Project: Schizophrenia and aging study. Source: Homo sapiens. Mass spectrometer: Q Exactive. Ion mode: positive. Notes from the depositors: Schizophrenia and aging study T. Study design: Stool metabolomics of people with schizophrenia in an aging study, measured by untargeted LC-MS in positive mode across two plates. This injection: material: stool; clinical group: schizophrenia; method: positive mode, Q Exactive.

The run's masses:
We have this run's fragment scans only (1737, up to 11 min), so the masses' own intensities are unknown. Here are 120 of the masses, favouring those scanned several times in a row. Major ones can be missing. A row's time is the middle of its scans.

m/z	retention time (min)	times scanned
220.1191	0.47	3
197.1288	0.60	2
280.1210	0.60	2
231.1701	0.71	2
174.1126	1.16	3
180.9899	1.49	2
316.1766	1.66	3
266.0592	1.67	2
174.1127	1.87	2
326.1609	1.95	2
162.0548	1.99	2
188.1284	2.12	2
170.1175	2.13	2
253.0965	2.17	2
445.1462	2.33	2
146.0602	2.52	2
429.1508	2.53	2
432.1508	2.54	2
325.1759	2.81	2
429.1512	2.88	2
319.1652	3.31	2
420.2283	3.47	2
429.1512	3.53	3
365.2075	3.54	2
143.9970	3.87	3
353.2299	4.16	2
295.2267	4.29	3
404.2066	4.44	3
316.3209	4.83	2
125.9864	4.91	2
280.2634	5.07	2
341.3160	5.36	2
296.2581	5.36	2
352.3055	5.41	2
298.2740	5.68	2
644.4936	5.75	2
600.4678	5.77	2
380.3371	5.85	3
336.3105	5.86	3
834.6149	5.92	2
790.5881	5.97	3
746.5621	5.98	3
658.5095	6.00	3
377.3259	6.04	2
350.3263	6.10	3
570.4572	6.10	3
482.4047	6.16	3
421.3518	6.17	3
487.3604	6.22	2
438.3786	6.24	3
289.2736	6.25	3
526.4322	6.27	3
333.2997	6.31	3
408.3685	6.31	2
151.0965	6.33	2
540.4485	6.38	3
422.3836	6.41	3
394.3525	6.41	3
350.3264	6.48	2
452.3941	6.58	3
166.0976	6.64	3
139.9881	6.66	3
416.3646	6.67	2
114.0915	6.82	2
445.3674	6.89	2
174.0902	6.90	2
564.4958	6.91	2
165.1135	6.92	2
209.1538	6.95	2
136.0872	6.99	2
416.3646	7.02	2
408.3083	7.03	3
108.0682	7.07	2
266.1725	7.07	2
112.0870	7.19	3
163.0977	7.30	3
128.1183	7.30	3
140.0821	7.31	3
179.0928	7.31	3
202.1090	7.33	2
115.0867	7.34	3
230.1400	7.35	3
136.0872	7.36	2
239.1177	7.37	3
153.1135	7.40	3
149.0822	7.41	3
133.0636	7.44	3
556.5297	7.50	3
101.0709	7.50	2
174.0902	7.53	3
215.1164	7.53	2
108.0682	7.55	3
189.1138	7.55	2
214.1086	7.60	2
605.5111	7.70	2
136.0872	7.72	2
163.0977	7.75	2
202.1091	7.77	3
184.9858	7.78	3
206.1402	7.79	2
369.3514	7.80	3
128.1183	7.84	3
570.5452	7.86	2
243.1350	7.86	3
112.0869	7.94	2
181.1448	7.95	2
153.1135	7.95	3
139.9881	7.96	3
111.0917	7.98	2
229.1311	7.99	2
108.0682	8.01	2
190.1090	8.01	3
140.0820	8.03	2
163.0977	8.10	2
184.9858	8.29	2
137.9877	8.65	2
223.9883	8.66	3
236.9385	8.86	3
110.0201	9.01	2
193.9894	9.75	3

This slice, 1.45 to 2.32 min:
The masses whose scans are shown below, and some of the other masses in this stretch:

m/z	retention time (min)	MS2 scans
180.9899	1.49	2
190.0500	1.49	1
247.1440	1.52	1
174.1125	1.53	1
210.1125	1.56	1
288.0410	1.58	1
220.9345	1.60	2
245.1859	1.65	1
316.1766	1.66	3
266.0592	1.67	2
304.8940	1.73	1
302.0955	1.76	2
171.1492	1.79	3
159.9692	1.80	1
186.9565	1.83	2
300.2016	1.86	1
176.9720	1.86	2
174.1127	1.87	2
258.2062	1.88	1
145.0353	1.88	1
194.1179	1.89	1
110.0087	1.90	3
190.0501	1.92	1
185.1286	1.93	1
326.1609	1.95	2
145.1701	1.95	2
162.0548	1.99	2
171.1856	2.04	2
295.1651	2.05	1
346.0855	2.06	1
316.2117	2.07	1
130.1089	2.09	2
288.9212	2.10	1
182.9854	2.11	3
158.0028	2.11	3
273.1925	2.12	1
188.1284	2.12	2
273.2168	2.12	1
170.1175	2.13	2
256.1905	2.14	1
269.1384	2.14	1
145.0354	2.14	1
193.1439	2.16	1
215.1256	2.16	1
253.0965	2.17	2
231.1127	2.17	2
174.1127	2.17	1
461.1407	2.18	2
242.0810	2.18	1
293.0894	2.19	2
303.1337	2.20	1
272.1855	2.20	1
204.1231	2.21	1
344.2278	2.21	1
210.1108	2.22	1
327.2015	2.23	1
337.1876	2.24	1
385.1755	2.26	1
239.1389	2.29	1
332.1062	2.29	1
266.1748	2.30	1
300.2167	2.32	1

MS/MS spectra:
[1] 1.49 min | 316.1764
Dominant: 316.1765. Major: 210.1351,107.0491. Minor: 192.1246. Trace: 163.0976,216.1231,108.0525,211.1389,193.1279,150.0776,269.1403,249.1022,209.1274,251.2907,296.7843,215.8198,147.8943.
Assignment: Formula candidates: C16H22N5O2+, score 0.54. If right, neutral C16H21N5O2, [M+H]+. If C16H22N5O2+: assigned product ions: 269.1403 C15H17N4O+, 210.1351 C9H16N5O+, 192.1246 C9H14N5+, 163.0976 C8H11N4+, 150.0776 C6H8N5+, 107.0491 C7H7O+.

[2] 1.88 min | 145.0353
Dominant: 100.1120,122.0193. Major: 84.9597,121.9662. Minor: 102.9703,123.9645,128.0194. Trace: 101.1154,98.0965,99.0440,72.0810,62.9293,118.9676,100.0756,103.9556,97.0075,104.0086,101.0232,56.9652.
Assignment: By mass alone: 99.0440 C5H7O2+.

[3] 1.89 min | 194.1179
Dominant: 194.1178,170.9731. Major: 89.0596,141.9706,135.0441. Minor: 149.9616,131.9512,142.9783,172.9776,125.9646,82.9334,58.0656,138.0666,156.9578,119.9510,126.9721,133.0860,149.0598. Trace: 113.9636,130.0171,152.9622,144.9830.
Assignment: Ion formula probably C11H16NO2+. This scan alone may not settle the call. Much of the strong signal is not assigned to this ion.

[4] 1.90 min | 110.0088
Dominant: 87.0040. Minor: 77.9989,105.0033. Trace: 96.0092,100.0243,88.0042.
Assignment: Reads as magnesium adduct ion (MgC3H4NO2+).

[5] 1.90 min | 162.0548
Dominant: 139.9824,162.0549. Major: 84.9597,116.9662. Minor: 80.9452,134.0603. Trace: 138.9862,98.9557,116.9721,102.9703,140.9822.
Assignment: Composition C9H8NO2+; not identified further. Possibly formed in the source. Much of the strong signal is not assigned to this ion.

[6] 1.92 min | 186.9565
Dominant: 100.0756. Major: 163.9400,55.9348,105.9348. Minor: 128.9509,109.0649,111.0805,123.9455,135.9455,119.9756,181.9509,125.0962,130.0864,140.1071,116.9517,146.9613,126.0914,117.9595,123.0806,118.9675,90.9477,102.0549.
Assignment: Likely inorganic or metal-containing ion.

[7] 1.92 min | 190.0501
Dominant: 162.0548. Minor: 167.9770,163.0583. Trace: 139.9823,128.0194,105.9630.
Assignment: Tentatively Kynurenic acid, O=C(O)c1cc(=O)c2ccccc2[nH]1 (C10H7NO3, [M+H]+). Likely class: Quinolines and derivatives.
Annotated peaks:
162.0548: C9H8NO2+ (loss of CO)
Ranked candidates for C10H7NO3 [M+H]+:
Kynurenic acid, O=C(O)c1cc(=O)c2ccccc2[nH]1: 53%
8-hydroxy-2-quinolinecarboxylic acid, O=C(O)c1ccc2cccc(O)c2n1: 5%
not listed: 42%

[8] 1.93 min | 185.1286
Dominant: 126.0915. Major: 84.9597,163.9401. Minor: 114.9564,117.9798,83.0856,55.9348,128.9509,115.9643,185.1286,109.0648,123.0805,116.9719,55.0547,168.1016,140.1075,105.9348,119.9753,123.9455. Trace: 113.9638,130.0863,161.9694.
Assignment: Composition C9H17N2O2+; not identified further. This scan alone may not settle the call. Much of the strong signal is not assigned to this ion.

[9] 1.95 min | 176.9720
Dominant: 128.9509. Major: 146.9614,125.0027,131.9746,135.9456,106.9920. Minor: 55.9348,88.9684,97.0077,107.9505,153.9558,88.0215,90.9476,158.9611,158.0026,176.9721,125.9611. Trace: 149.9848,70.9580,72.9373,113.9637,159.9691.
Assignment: Likely inorganic or metal-containing ion.

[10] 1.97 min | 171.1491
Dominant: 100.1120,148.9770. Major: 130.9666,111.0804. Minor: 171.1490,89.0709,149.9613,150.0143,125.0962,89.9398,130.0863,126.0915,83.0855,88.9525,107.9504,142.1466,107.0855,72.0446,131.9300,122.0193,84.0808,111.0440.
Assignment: C9H19N2O+; most likely C9H18N2O as [M+H]+. No structure assigned. Much of the strong signal is not assigned to this ion.

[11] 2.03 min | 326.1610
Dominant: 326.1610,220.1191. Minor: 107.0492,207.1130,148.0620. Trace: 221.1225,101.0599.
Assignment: Ion formula probably C17H20N5O2+.
Annotated peaks:
101.0599: C5H9O2+
107.0492: C7H7O+
148.0620: C6H6N5+
207.1130: C11H15N2O2+
220.1191: C10H14N5O+
326.1610: precursor
Ranked candidates for C17H19N5O2 [M+H]+:
4-[[[9-(oxan-2-yl)purin-6-yl]amino]methyl]phenol, Oc1ccc(CNc2ncnc3c2ncn3C2CCCCO2)cc1: 36%
2-[[[9-(oxan-2-yl)purin-6-yl]amino]methyl]phenol, Oc1ccccc1CNc1ncnc2c1ncn2C1CCCCO1: 3%
not listed: 61%

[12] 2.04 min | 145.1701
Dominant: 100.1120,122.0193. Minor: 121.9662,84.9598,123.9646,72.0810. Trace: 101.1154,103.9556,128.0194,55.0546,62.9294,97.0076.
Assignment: C8H21N2+; most likely C8H20N2 as [M+H]+. No structure assigned. Much of the strong signal is not assigned to this ion.

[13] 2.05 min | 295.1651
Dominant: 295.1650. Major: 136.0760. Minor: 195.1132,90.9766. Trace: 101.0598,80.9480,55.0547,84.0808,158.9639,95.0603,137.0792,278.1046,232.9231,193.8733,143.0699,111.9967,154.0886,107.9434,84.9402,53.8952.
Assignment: C15H23N2O4+; most likely C15H22N2O4 as [M+H]+. No structure assigned. This scan alone may not settle the call.
Annotated peaks:
55.0547: C4H7+
84.0808: C5H10N+
95.0603: C5H7N2+
101.0598: C5H9O2+
136.0760: C8H10NO+
143.0699: C7H11O3+
195.1132: C10H15N2O2+
295.1650: precursor
Ranked candidates:
CC(C)C(NC(=O)CCCCn1ccccc1=O)C(=O)O as [M+H]+: 13%
CC(C)C(NC(=O)CCCC[n+]1cccc(O)c1)C(=O)O as [M]+ (in silico): 7%
not listed: 80%

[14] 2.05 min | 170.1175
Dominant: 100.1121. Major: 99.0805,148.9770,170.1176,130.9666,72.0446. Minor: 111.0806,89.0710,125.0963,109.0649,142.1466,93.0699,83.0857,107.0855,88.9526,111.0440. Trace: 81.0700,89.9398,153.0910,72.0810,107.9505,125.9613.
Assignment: Ion formula probably C9H16NO2+.
Annotated peaks:
72.0446: C3H6NO+ (loss of C6H10O)
72.0810: C4H10N+ (loss of C5H6O2)
81.0700: C6H9+ (loss of C3H7NO2)
83.0857: C6H11+ (loss of C3H5NO2)
93.0699: C7H9+ (loss of C2H7NO2)
99.0805: C6H11O+ (loss of C3H5NO)
100.1121: C6H14N+ (loss of C3H2O2)
107.0855: C8H11+ (loss of CH5NO2)
109.0649: C7H9O+ (loss of C2H7NO)
111.0440: C6H7O2+ (loss of C3H9N)
111.0806: C7H11O+ (loss of C2H5NO)
125.0963: C8H13O+ (loss of CH3NO)
153.0910: C9H13O2+ (loss of NH3)
170.1176: precursor

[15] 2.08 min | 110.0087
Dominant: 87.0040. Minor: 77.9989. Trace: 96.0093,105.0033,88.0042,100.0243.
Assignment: Reads as magnesium adduct ion (MgC3H4NO2+).

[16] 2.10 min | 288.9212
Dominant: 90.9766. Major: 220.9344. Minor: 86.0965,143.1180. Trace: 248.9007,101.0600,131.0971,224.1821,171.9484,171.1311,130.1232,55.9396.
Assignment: Likely inorganic or metal-containing ion. This scan alone may not settle the call.

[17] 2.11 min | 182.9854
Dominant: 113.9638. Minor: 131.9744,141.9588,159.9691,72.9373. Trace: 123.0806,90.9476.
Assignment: Likely inorganic or metal-containing ion.

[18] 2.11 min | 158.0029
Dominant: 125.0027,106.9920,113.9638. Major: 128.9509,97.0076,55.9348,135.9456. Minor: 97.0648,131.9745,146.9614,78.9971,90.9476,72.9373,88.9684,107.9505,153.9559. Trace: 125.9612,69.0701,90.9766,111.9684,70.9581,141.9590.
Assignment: Reads as iron adduct ion (FeC5H10O2+). This scan alone may not settle the call.

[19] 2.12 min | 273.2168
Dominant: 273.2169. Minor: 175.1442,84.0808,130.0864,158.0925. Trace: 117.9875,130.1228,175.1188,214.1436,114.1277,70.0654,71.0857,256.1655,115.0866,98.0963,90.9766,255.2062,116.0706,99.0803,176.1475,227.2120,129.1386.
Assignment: Ion formula probably C14H29N2O3+. This ion alone may not settle the call.
Annotated peaks:
70.0654: C4H8N+
71.0857: C5H11+
84.0808: C5H10N+
98.0963: C6H12N+
99.0803: C6H11O+
114.1277: C7H16N+
115.0866: C5H11N2O+
116.0706: C5H10NO2+
129.1386: C7H17N2+
130.0864: C6H12NO2+
130.1228: C7H16NO+
175.1442: C8H19N2O2+ (loss of C6H10O)
214.1436: C11H20NO3+ (loss of C3H9N)
227.2120: C13H27N2O+ (loss of CH2O2)
255.2062: C14H27N2O2+ (loss of H2O)
273.2169: precursor

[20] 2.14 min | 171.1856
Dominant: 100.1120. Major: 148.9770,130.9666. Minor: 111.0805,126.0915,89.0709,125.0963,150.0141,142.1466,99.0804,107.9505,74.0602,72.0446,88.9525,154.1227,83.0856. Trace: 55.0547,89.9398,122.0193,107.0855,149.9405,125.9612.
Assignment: Ion formula probably C10H23N2+. This scan alone may not settle the call. Much of the strong signal is not assigned to this ion.

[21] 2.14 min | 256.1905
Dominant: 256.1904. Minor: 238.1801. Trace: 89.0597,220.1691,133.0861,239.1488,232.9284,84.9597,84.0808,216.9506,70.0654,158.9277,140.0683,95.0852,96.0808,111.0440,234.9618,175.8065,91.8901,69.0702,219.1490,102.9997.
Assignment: Ion formula probably C14H26NO3+.
Annotated peaks:
69.0702: C5H9+
70.0654: C4H8N+
84.0808: C5H10N+
95.0852: C7H11+
96.0808: C6H10N+
111.0440: C6H7O2+
220.1691: C14H22NO+ (loss of 2 H2O)
238.1801: C14H24NO2+ (loss of H2O)
256.1904: precursor

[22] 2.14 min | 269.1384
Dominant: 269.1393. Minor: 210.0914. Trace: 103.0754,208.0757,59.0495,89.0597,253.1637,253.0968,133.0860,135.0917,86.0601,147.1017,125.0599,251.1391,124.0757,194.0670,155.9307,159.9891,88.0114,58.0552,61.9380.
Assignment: Ion formula probably C14H21O5+. This ion alone may not settle the call.

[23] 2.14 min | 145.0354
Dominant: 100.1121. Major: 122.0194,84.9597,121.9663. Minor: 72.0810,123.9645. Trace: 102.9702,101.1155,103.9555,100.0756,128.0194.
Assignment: No confident match or formula.

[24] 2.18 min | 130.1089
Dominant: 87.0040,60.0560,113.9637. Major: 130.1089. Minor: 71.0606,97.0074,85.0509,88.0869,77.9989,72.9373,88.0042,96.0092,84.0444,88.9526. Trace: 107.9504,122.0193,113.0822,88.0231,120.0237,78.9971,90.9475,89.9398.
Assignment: C4H12N5+; most likely C4H11N5 as [M+H]+. No structure assigned. Much of the strong signal is not assigned to this ion.

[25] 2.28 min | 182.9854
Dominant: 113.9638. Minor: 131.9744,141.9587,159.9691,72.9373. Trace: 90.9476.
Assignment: Likely inorganic or metal-containing ion.

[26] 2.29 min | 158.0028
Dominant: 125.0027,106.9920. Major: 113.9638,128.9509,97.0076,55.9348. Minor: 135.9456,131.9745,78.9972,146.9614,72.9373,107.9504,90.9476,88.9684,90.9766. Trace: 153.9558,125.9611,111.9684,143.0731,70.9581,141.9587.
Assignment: Reads as iron adduct ion (FeC5H10O2+). This scan alone may not settle the call.

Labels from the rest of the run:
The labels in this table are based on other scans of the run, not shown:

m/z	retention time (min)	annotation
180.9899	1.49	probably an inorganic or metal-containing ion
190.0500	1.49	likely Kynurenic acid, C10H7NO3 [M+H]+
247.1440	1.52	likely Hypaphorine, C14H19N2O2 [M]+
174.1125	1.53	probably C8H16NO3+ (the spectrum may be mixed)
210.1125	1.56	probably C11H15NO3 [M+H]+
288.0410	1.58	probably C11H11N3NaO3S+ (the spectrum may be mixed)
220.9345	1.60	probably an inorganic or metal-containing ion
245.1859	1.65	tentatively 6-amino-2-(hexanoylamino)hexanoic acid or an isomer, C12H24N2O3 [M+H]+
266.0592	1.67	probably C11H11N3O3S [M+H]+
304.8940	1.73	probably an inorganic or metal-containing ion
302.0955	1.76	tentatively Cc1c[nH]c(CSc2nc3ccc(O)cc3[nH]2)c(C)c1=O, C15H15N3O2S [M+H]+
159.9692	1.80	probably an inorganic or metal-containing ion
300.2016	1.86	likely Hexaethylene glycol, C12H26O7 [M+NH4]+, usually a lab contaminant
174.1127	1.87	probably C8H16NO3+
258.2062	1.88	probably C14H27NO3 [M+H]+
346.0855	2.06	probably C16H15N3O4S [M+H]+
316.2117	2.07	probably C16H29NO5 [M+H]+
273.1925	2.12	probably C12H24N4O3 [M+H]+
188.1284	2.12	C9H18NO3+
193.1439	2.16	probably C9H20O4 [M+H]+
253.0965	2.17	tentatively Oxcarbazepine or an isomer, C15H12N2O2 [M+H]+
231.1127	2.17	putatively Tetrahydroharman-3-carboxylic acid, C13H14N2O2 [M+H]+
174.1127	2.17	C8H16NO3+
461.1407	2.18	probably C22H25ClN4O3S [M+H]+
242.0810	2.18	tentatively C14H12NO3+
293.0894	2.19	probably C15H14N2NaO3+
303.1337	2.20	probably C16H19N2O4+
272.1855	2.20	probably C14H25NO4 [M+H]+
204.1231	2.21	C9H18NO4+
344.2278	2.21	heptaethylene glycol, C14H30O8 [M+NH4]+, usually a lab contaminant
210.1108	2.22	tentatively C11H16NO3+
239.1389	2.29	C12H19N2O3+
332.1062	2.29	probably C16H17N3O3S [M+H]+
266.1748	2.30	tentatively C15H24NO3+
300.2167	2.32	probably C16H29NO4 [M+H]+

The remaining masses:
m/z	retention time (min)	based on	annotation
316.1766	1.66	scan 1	unassigned
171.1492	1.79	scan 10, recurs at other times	probably C9H18N2O [M+H]+ (the spectrum may be mixed) (perhaps background, or a peak's tail)
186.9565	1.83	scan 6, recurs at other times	probably an inorganic or metal-containing ion (perhaps background, or a peak's tail)
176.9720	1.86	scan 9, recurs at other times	probably an inorganic or metal-containing ion (perhaps background, or a peak's tail)
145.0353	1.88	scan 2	unassigned
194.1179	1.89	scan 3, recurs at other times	tentatively C11H16NO2+ (the spectrum may be mixed) (perhaps background, or a peak's tail)
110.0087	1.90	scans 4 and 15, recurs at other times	probably a magnesium adduct ion (perhaps background, or a peak's tail)
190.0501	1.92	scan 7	tentatively Kynurenic acid, C10H7NO3 [M+H]+
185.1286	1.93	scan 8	probably C9H17N2O2+ (the spectrum may be mixed)
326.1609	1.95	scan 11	tentatively C17H20N5O2+
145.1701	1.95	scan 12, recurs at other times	probably C8H20N2 [M+H]+ (the spectrum may be mixed) (perhaps background, or a peak's tail)
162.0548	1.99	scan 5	probably C9H8NO2+ (the spectrum may be mixed)
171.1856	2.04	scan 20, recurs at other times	tentatively C10H23N2+ (the spectrum may be mixed) (perhaps background, or a peak's tail)
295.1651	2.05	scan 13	probably C15H22N2O4 [M+H]+
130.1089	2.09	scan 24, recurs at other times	probably C4H11N5 [M+H]+ (the spectrum may be mixed) (perhaps background, or a peak's tail)
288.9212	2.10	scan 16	probably an inorganic or metal-containing ion
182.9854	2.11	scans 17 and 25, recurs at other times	probably an inorganic or metal-containing ion (perhaps background, or a peak's tail)
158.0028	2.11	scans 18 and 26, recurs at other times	probably an iron adduct ion (perhaps background, or a peak's tail)
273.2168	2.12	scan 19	tentatively C14H29N2O3+
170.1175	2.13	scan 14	tentatively C9H16NO2+
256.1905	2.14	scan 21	tentatively C14H26NO3+
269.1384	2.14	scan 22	tentatively C14H21O5+
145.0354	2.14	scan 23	unassigned
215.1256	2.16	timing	probably [M+Na]+ of the molecule that gives 193.1439 (C9H20O4)
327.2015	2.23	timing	probably [M+H]+ of the molecule that gives 344.2278 (heptaethylene glycol), usually a lab contaminant
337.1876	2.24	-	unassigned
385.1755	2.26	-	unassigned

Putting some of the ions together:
- At 2.16 min, 2 masses probably come from one molecule, C9H20O4: 193.1439 [M+H]+ and 215.1256 [M+Na]+.
- At 2.21 min, 2 masses probably come from one molecule, heptaethylene glycol (C14H30O8), usually a lab contaminant: 344.2278 [M+NH4]+ and 327.2015 [M+H]+.